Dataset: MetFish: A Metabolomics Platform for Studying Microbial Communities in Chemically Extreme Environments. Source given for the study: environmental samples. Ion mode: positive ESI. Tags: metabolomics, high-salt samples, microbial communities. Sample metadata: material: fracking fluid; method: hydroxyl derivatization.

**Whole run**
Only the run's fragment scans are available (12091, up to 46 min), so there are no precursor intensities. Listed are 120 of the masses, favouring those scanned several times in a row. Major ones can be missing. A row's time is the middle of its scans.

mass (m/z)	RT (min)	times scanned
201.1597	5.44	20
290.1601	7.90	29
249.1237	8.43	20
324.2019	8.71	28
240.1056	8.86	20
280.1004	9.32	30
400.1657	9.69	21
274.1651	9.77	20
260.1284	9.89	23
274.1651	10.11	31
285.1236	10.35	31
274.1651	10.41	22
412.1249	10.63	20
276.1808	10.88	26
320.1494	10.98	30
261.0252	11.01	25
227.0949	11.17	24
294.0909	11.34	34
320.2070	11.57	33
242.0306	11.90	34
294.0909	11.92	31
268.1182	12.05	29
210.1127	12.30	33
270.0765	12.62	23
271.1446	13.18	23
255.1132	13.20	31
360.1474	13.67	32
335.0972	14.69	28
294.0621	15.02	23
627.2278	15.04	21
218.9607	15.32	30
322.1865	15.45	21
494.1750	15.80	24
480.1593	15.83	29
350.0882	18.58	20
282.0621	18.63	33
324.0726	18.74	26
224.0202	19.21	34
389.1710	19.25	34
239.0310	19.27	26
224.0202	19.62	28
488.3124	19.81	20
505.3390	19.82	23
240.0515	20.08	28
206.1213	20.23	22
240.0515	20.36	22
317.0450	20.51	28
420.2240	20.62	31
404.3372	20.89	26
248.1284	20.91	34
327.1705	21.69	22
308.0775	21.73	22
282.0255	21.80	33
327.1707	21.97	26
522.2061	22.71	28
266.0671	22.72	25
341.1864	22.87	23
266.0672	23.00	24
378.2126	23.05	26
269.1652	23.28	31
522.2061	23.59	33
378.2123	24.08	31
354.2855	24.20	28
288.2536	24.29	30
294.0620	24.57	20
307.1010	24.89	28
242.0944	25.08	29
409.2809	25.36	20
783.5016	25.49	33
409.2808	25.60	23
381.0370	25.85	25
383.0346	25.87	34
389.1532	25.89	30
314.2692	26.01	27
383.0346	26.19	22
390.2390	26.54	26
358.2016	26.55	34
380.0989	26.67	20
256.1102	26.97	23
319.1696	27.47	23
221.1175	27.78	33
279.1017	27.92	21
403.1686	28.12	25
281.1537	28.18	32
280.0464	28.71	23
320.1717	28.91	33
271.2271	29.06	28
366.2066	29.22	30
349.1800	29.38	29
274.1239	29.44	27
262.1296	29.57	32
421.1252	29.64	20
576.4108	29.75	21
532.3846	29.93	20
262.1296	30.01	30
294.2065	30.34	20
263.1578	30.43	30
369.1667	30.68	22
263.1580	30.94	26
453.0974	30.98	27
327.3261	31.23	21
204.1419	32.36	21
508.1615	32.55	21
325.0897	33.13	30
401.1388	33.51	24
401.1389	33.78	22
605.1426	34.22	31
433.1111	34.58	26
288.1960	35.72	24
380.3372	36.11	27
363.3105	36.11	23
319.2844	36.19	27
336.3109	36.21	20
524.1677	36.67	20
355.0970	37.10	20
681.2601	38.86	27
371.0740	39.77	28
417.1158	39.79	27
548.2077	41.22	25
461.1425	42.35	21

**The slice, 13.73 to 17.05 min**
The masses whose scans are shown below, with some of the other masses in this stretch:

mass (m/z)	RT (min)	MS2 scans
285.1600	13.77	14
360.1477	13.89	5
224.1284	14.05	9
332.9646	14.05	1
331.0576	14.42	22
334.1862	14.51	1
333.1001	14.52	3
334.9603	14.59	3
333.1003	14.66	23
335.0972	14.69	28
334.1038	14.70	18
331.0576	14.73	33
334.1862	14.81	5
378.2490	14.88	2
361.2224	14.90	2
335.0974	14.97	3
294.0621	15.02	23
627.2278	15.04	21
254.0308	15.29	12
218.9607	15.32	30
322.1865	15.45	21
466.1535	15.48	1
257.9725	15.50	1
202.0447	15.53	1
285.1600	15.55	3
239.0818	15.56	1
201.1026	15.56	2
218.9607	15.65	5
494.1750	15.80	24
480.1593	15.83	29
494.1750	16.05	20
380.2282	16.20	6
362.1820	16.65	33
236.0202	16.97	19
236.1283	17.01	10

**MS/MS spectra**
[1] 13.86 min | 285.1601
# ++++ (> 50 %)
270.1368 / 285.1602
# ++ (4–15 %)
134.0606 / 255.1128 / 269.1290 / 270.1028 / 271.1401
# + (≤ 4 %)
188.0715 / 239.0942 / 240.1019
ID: Ion C17H21N2O2+, likely [M+H]+ of C17H20N2O2; structure open.
Fragment ions:
  134.0606: C8H8NO+ (C9H13NO lost)
  255.1128: C15H15N2O2+ (C2H6 lost)
  269.1290: C16H17N2O2+ (CH4 lost)
  285.1602: C17H21N2O2+ (precursor)

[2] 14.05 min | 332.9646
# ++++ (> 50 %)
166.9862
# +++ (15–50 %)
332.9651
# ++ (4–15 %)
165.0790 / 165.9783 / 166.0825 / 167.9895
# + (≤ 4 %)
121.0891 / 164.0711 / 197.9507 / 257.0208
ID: Possibly a dimer of the ion at 166.9862. Formula candidates: C10H6FN2O6S2+, score 0.64. If right, neutral C10H5FN2O6S2, [M+H]+.

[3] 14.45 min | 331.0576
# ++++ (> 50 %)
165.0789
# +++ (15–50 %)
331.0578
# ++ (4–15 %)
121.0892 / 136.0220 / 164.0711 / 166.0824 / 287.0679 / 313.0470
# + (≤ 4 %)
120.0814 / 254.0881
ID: Ion formula probably C16H15N2O2S2+.
Fragment ions:
  136.0220: C7H6NS+ (C9H9NO2S lost)
  164.0711: C9H10NO2+ (C7H5NS2 lost)
  287.0679: C15H15N2S2+ (CO2 lost)
  313.0470: C16H13N2OS2+ (H2O lost)
  331.0578: C16H15N2O2S2+ (precursor)

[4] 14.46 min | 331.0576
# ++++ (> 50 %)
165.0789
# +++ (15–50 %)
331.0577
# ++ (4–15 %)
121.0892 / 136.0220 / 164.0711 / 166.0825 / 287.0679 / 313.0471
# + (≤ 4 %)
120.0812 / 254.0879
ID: Ion formula probably C16H15N2O2S2+.
Fragment ions:
  136.0220: C7H6NS+ (C9H9NO2S lost)
  164.0711: C9H10NO2+ (C7H5NS2 lost)
  287.0679: C15H15N2S2+ (CO2 lost)
  313.0471: C16H13N2OS2+ (H2O lost)
  331.0577: C16H15N2O2S2+ (precursor)

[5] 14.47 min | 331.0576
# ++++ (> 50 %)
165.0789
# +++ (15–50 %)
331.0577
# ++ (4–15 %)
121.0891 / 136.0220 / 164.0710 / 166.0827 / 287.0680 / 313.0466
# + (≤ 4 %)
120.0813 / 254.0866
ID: Ion formula probably C16H15N2O2S2+.
Fragment ions:
  136.0220: C7H6NS+ (C9H9NO2S lost)
  164.0710: C9H10NO2+ (C7H5NS2 lost)
  287.0680: C15H15N2S2+ (CO2 lost)
  313.0466: C16H13N2OS2+ (H2O lost)
  331.0577: C16H15N2O2S2+ (precursor)

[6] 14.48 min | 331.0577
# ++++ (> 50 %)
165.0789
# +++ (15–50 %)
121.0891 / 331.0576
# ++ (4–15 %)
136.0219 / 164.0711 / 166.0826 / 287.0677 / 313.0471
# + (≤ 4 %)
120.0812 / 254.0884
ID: Ion formula probably C16H15N2O2S2+.
Fragment ions:
  136.0219: C7H6NS+ (C9H9NO2S lost)
  164.0711: C9H10NO2+ (C7H5NS2 lost)
  287.0677: C15H15N2S2+ (CO2 lost)
  313.0471: C16H13N2OS2+ (H2O lost)
  331.0576: C16H15N2O2S2+ (precursor)

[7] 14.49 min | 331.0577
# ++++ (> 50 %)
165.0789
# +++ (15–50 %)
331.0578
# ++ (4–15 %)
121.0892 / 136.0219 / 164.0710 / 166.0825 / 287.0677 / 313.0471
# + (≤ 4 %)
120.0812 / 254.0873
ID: Ion formula probably C16H15N2O2S2+.
Fragment ions:
  136.0219: C7H6NS+ (C9H9NO2S lost)
  164.0710: C9H10NO2+ (C7H5NS2 lost)
  287.0677: C15H15N2S2+ (CO2 lost)
  313.0471: C16H13N2OS2+ (H2O lost)
  331.0578: C16H15N2O2S2+ (precursor)

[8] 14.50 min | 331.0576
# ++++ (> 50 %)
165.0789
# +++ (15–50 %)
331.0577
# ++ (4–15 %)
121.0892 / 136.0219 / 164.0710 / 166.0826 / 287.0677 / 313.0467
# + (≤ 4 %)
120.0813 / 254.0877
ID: Ion formula probably C16H15N2O2S2+.
Fragment ions:
  136.0219: C7H6NS+ (C9H9NO2S lost)
  164.0710: C9H10NO2+ (C7H5NS2 lost)
  287.0677: C15H15N2S2+ (CO2 lost)
  313.0467: C16H13N2OS2+ (H2O lost)
  331.0577: C16H15N2O2S2+ (precursor)

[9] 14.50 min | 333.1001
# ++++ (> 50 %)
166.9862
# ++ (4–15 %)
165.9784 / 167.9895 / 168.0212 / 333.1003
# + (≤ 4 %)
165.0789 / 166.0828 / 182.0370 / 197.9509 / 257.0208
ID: Likely metal adduct ion.

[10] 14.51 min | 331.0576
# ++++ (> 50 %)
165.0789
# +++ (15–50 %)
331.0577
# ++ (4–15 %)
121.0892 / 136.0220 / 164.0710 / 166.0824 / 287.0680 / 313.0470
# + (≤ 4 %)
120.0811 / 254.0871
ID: Ion formula probably C16H15N2O2S2+.
Fragment ions:
  136.0220: C7H6NS+ (C9H9NO2S lost)
  164.0710: C9H10NO2+ (C7H5NS2 lost)
  287.0680: C15H15N2S2+ (CO2 lost)
  313.0470: C16H13N2OS2+ (H2O lost)
  331.0577: C16H15N2O2S2+ (precursor)

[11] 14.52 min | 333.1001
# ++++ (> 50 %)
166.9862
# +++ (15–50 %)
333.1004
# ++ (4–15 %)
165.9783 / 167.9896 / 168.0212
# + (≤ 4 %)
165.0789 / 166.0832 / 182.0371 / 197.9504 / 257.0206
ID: Likely metal adduct ion.

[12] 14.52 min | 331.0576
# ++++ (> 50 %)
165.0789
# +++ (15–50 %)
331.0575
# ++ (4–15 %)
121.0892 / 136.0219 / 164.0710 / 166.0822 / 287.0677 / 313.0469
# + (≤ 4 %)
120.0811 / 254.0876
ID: Ion formula probably C16H15N2O2S2+.
Fragment ions:
  136.0219: C7H6NS+ (C9H9NO2S lost)
  164.0710: C9H10NO2+ (C7H5NS2 lost)
  287.0677: C15H15N2S2+ (CO2 lost)
  313.0469: C16H13N2OS2+ (H2O lost)
  331.0575: C16H15N2O2S2+ (precursor)

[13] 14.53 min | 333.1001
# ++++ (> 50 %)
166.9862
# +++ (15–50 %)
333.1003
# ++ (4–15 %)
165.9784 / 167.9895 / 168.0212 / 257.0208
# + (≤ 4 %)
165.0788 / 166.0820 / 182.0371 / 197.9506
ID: Likely metal adduct ion.

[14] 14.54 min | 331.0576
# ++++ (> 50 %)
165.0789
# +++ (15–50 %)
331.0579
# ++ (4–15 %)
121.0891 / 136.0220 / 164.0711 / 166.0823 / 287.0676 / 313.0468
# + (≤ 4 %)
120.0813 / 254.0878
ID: Ion formula probably C16H15N2O2S2+.
Fragment ions:
  136.0220: C7H6NS+ (C9H9NO2S lost)
  164.0711: C9H10NO2+ (C7H5NS2 lost)
  287.0676: C15H15N2S2+ (CO2 lost)
  313.0468: C16H13N2OS2+ (H2O lost)
  331.0579: C16H15N2O2S2+ (precursor)

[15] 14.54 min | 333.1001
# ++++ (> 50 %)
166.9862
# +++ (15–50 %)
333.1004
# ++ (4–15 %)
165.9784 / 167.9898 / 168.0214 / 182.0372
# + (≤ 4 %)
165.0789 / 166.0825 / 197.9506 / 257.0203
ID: Likely metal adduct ion.

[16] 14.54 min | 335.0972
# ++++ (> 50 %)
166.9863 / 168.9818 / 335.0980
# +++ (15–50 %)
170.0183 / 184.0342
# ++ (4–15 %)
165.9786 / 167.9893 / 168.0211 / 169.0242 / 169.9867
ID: Formula candidates: C10H21N2NaO7P+, score 0.54; C12H20N2O7P+, score 0.18. If right, neutral C10H21N2O7P, [M+Na]+.

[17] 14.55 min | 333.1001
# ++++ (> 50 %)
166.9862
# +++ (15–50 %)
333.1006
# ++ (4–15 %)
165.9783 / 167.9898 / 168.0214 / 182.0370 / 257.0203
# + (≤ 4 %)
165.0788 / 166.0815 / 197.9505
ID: Likely metal adduct ion.

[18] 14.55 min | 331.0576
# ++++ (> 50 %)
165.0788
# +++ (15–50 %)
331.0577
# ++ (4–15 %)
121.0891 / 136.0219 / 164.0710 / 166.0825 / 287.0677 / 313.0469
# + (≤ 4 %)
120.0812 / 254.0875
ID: Ion formula probably C16H15N2O2S2+.
Fragment ions:
  136.0219: C7H6NS+ (C9H9NO2S lost)
  164.0710: C9H10NO2+ (C7H5NS2 lost)
  287.0677: C15H15N2S2+ (CO2 lost)
  313.0469: C16H13N2OS2+ (H2O lost)
  331.0577: C16H15N2O2S2+ (precursor)

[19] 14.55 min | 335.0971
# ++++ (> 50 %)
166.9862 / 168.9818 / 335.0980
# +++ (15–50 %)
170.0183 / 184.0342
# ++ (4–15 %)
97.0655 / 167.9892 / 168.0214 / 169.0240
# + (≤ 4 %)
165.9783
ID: Formula candidates: C10H21N2NaO7P+, score 0.47.

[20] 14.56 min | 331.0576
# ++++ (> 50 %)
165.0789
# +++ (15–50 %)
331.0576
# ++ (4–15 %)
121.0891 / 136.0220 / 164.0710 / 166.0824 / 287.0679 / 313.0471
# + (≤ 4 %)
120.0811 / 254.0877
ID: Ion formula probably C16H15N2O2S2+.
Fragment ions:
  136.0220: C7H6NS+ (C9H9NO2S lost)
  164.0710: C9H10NO2+ (C7H5NS2 lost)
  287.0679: C15H15N2S2+ (CO2 lost)
  313.0471: C16H13N2OS2+ (H2O lost)
  331.0576: C16H15N2O2S2+ (precursor)

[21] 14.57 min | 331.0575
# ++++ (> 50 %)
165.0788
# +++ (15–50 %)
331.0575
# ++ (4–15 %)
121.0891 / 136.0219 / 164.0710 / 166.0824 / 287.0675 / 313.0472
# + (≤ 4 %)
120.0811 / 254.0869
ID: Ion formula probably C16H15N2O2S2+.
Fragment ions:
  136.0219: C7H6NS+ (C9H9NO2S lost)
  164.0710: C9H10NO2+ (C7H5NS2 lost)
  287.0675: C15H15N2S2+ (CO2 lost)
  313.0472: C16H13N2OS2+ (H2O lost)
  331.0575: C16H15N2O2S2+ (precursor)

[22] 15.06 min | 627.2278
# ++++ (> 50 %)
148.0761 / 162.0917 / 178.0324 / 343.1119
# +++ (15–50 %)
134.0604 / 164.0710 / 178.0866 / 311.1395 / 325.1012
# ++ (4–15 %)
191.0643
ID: Ion C34H35N4O6S+, likely [M+H]+ of C34H34N4O6S; structure open. Class: Benzene and substituted derivatives.
Fragment ions:
  134.0604: C8H8NO+
  148.0761: C9H10NO+
  162.0917: C10H12NO+
  164.0710: C9H10NO2+
  178.0324: C9H8NOS+
  178.0866: C10H12NO2+
  191.0643: C10H11N2S+

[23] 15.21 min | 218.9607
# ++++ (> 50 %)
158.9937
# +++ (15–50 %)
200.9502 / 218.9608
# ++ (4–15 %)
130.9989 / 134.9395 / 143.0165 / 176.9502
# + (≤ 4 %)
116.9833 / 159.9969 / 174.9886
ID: Ion formula probably C7H7O2S3+.
Fragment ions:
  130.9989: C5H7S2+ (C2O2S lost)
  134.9395: C3H3S3+ (C4H4O2 lost)
  143.0165: C6H7O2S+ (CS2 lost)
  158.9937: C6H7OS2+ (COS lost)
  176.9502: C5H5OS3+ (C2H2O lost)
  200.9502: C7H5OS3+ (H2O lost)
  218.9608: C7H7O2S3+ (precursor)
Chance of each structure for C7H6O2S3 [M+H]+:
  CC(=O)c1sc(=S)sc1C(C)=O (in silico): 12%
  something else: 88%

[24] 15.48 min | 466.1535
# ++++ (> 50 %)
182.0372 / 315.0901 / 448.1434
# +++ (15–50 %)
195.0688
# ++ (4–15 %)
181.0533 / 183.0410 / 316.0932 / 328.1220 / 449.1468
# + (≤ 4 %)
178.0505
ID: Ion C25H25ClN3O4+, likely [M+H]+ of C25H24ClN3O4; structure open. Class: Benzene and substituted derivatives.
Fragment ions:
  181.0533: C9H10ClN2+
  195.0688: C10H12ClN2+
  328.1220: C18H19ClN3O+ (C7H6O3 lost)
  448.1434: C25H23ClN3O3+ (H2O lost)

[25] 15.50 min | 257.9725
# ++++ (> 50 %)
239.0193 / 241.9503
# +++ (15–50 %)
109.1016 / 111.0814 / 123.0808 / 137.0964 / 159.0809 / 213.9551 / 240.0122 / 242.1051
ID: Not annotated.

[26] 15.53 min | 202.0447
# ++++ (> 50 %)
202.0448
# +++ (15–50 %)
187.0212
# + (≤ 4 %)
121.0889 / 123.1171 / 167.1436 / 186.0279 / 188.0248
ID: Ion C10H8N3S+, likely [M+H]+ of C10H7N3S; structure open.

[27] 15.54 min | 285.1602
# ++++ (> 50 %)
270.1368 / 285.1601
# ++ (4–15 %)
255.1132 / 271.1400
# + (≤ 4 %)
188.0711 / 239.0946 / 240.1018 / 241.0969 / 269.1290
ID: Ion C17H21N2O2+, likely [M+H]+ of C17H20N2O2; structure open.
Fragment ions:
  255.1132: C15H15N2O2+ (C2H6 lost)
  285.1601: C17H21N2O2+ (precursor)

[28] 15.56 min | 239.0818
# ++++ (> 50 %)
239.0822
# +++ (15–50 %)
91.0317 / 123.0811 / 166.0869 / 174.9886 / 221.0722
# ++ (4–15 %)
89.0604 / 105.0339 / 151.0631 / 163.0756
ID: Losses from the precursor: H2O to 221.0722. By mass alone: 89.0604 C4H9O2+.

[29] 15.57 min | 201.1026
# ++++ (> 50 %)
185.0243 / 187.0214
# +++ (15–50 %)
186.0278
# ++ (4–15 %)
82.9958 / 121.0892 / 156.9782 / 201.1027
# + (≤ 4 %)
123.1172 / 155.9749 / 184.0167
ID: The ion is C12H13N2O+. A better scan would help confirm this.

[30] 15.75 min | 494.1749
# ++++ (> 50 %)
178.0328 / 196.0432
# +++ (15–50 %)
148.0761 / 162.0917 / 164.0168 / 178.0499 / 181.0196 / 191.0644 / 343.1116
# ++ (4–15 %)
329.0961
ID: Ion C26H28N3O5S+, likely [M+H]+ of C26H27N3O5S; structure open.
Fragment ions:
  148.0761: C9H10NO+
  162.0917: C10H12NO+
  164.0168: C8H6NOS+
  178.0328: C9H8NOS+
  178.0499: C9H8NO3+
  191.0644: C10H11N2S+
  196.0432: C9H10NO2S+

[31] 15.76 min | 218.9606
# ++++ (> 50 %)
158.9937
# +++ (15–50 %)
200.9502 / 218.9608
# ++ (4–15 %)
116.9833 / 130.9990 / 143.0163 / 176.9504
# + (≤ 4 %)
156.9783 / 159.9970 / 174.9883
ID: Ion formula probably C7H7O2S3+.
Fragment ions:
  116.9833: C4H5S2+ (C3H2O2S lost)
  130.9990: C5H7S2+ (C2O2S lost)
  143.0163: C6H7O2S+ (CS2 lost)
  158.9937: C6H7OS2+ (COS lost)
  176.9504: C5H5OS3+ (C2H2O lost)
  200.9502: C7H5OS3+ (H2O lost)
  218.9608: C7H7O2S3+ (precursor)
Chance of each structure for C7H6O2S3 [M+H]+:
  CC(=O)c1sc(=S)sc1C(C)=O (in silico): 12%
  something else: 88%

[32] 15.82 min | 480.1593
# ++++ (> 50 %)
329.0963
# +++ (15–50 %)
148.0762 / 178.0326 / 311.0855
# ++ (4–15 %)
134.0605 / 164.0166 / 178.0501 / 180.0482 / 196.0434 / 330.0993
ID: Ion formula probably C25H26N3O5S+.
Fragment ions:
  134.0605: C8H8NO+
  148.0762: C9H10NO+
  164.0166: C8H6NOS+
  178.0326: C9H8NOS+
  178.0501: C9H8NO3+
  180.0482: C9H10NOS+
  196.0434: C9H10NO2S+

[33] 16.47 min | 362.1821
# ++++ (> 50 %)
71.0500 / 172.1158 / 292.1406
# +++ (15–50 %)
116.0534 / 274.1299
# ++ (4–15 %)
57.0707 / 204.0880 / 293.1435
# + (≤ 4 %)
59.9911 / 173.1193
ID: Formula candidates: C17H32NO3S2+, score 0.10. By mass alone: 57.0707 C4H9+.

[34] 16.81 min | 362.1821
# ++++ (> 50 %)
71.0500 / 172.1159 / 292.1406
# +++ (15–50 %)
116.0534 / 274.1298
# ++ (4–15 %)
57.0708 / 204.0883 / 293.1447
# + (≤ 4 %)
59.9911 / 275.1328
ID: Formula candidates: C17H32NO3S2+, score 0.10. By mass alone: 57.0708 C4H9+.

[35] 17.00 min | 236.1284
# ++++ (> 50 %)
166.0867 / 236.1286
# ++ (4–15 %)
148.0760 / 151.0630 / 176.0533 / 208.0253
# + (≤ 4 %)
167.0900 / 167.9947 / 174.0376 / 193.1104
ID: Ion C13H18NO3+, likely [M+H]+ of C13H17NO3; structure open.
Fragment ions:
  148.0760: C9H10NO+ (C4H8O2 lost)
  166.0867: C9H12NO2+ (C4H6O lost)
  236.1286: C13H18NO3+ (precursor)
Chance of each structure for C13H17NO3 [M+H]+:
  CN(C)c1ccc(C(=O)OCC=CCO)cc1 (in silico): 9%
  CC(=O)C(C)OC(=O)c1ccc(N(C)C)cc1 (in silico): 3%
  something else: 88%

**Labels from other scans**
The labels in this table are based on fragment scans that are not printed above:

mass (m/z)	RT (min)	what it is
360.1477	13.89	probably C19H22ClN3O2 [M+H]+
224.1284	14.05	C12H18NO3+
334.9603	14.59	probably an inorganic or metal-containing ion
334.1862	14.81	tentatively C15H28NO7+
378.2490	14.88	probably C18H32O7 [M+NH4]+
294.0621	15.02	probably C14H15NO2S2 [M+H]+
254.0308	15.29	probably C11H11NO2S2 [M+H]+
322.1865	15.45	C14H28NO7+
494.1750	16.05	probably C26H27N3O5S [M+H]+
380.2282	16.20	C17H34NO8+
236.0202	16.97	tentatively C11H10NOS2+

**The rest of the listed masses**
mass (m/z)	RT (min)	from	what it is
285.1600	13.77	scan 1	probably C17H20N2O2 [M+H]+
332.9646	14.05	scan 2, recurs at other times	unassigned (perhaps background, or a peak's tail)
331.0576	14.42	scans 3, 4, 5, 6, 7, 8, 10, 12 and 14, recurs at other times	tentatively C16H15N2O2S2+ (perhaps background, or a peak's tail)
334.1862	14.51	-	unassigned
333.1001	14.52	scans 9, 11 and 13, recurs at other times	probably a metal adduct ion (perhaps background, or a peak's tail)
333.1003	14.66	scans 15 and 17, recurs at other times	probably a metal adduct ion (perhaps background, or a peak's tail)
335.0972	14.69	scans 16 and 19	unassigned
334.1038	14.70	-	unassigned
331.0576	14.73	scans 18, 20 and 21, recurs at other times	tentatively C16H15N2O2S2+ (perhaps background, or a peak's tail)
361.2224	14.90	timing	probably [M+H]+ of the molecule that gives 378.2490 (C18H32O7)
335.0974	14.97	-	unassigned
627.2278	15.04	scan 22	probably C34H34N4O6S [M+H]+
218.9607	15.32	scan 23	tentatively C7H7O2S3+
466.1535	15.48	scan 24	probably C25H24ClN3O4 [M+H]+
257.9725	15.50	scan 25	unassigned
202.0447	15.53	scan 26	probably C10H7N3S [M+H]+
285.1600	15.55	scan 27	probably C17H20N2O2 [M+H]+
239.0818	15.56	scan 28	unassigned
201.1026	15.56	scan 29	probably C12H13N2O+
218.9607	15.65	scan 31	tentatively C7H7O2S3+
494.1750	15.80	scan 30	probably C26H27N3O5S [M+H]+
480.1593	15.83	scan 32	tentatively C25H26N3O5S+
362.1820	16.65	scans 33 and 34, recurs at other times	unassigned (perhaps background, or a peak's tail)
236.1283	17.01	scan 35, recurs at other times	probably C13H17NO3 [M+H]+ (perhaps background, or a peak's tail)

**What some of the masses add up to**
- At 14.88 min, 2 masses probably come from one molecule, C18H32O7: 378.2490 [M+NH4]+ and 361.2224 [M+H]+.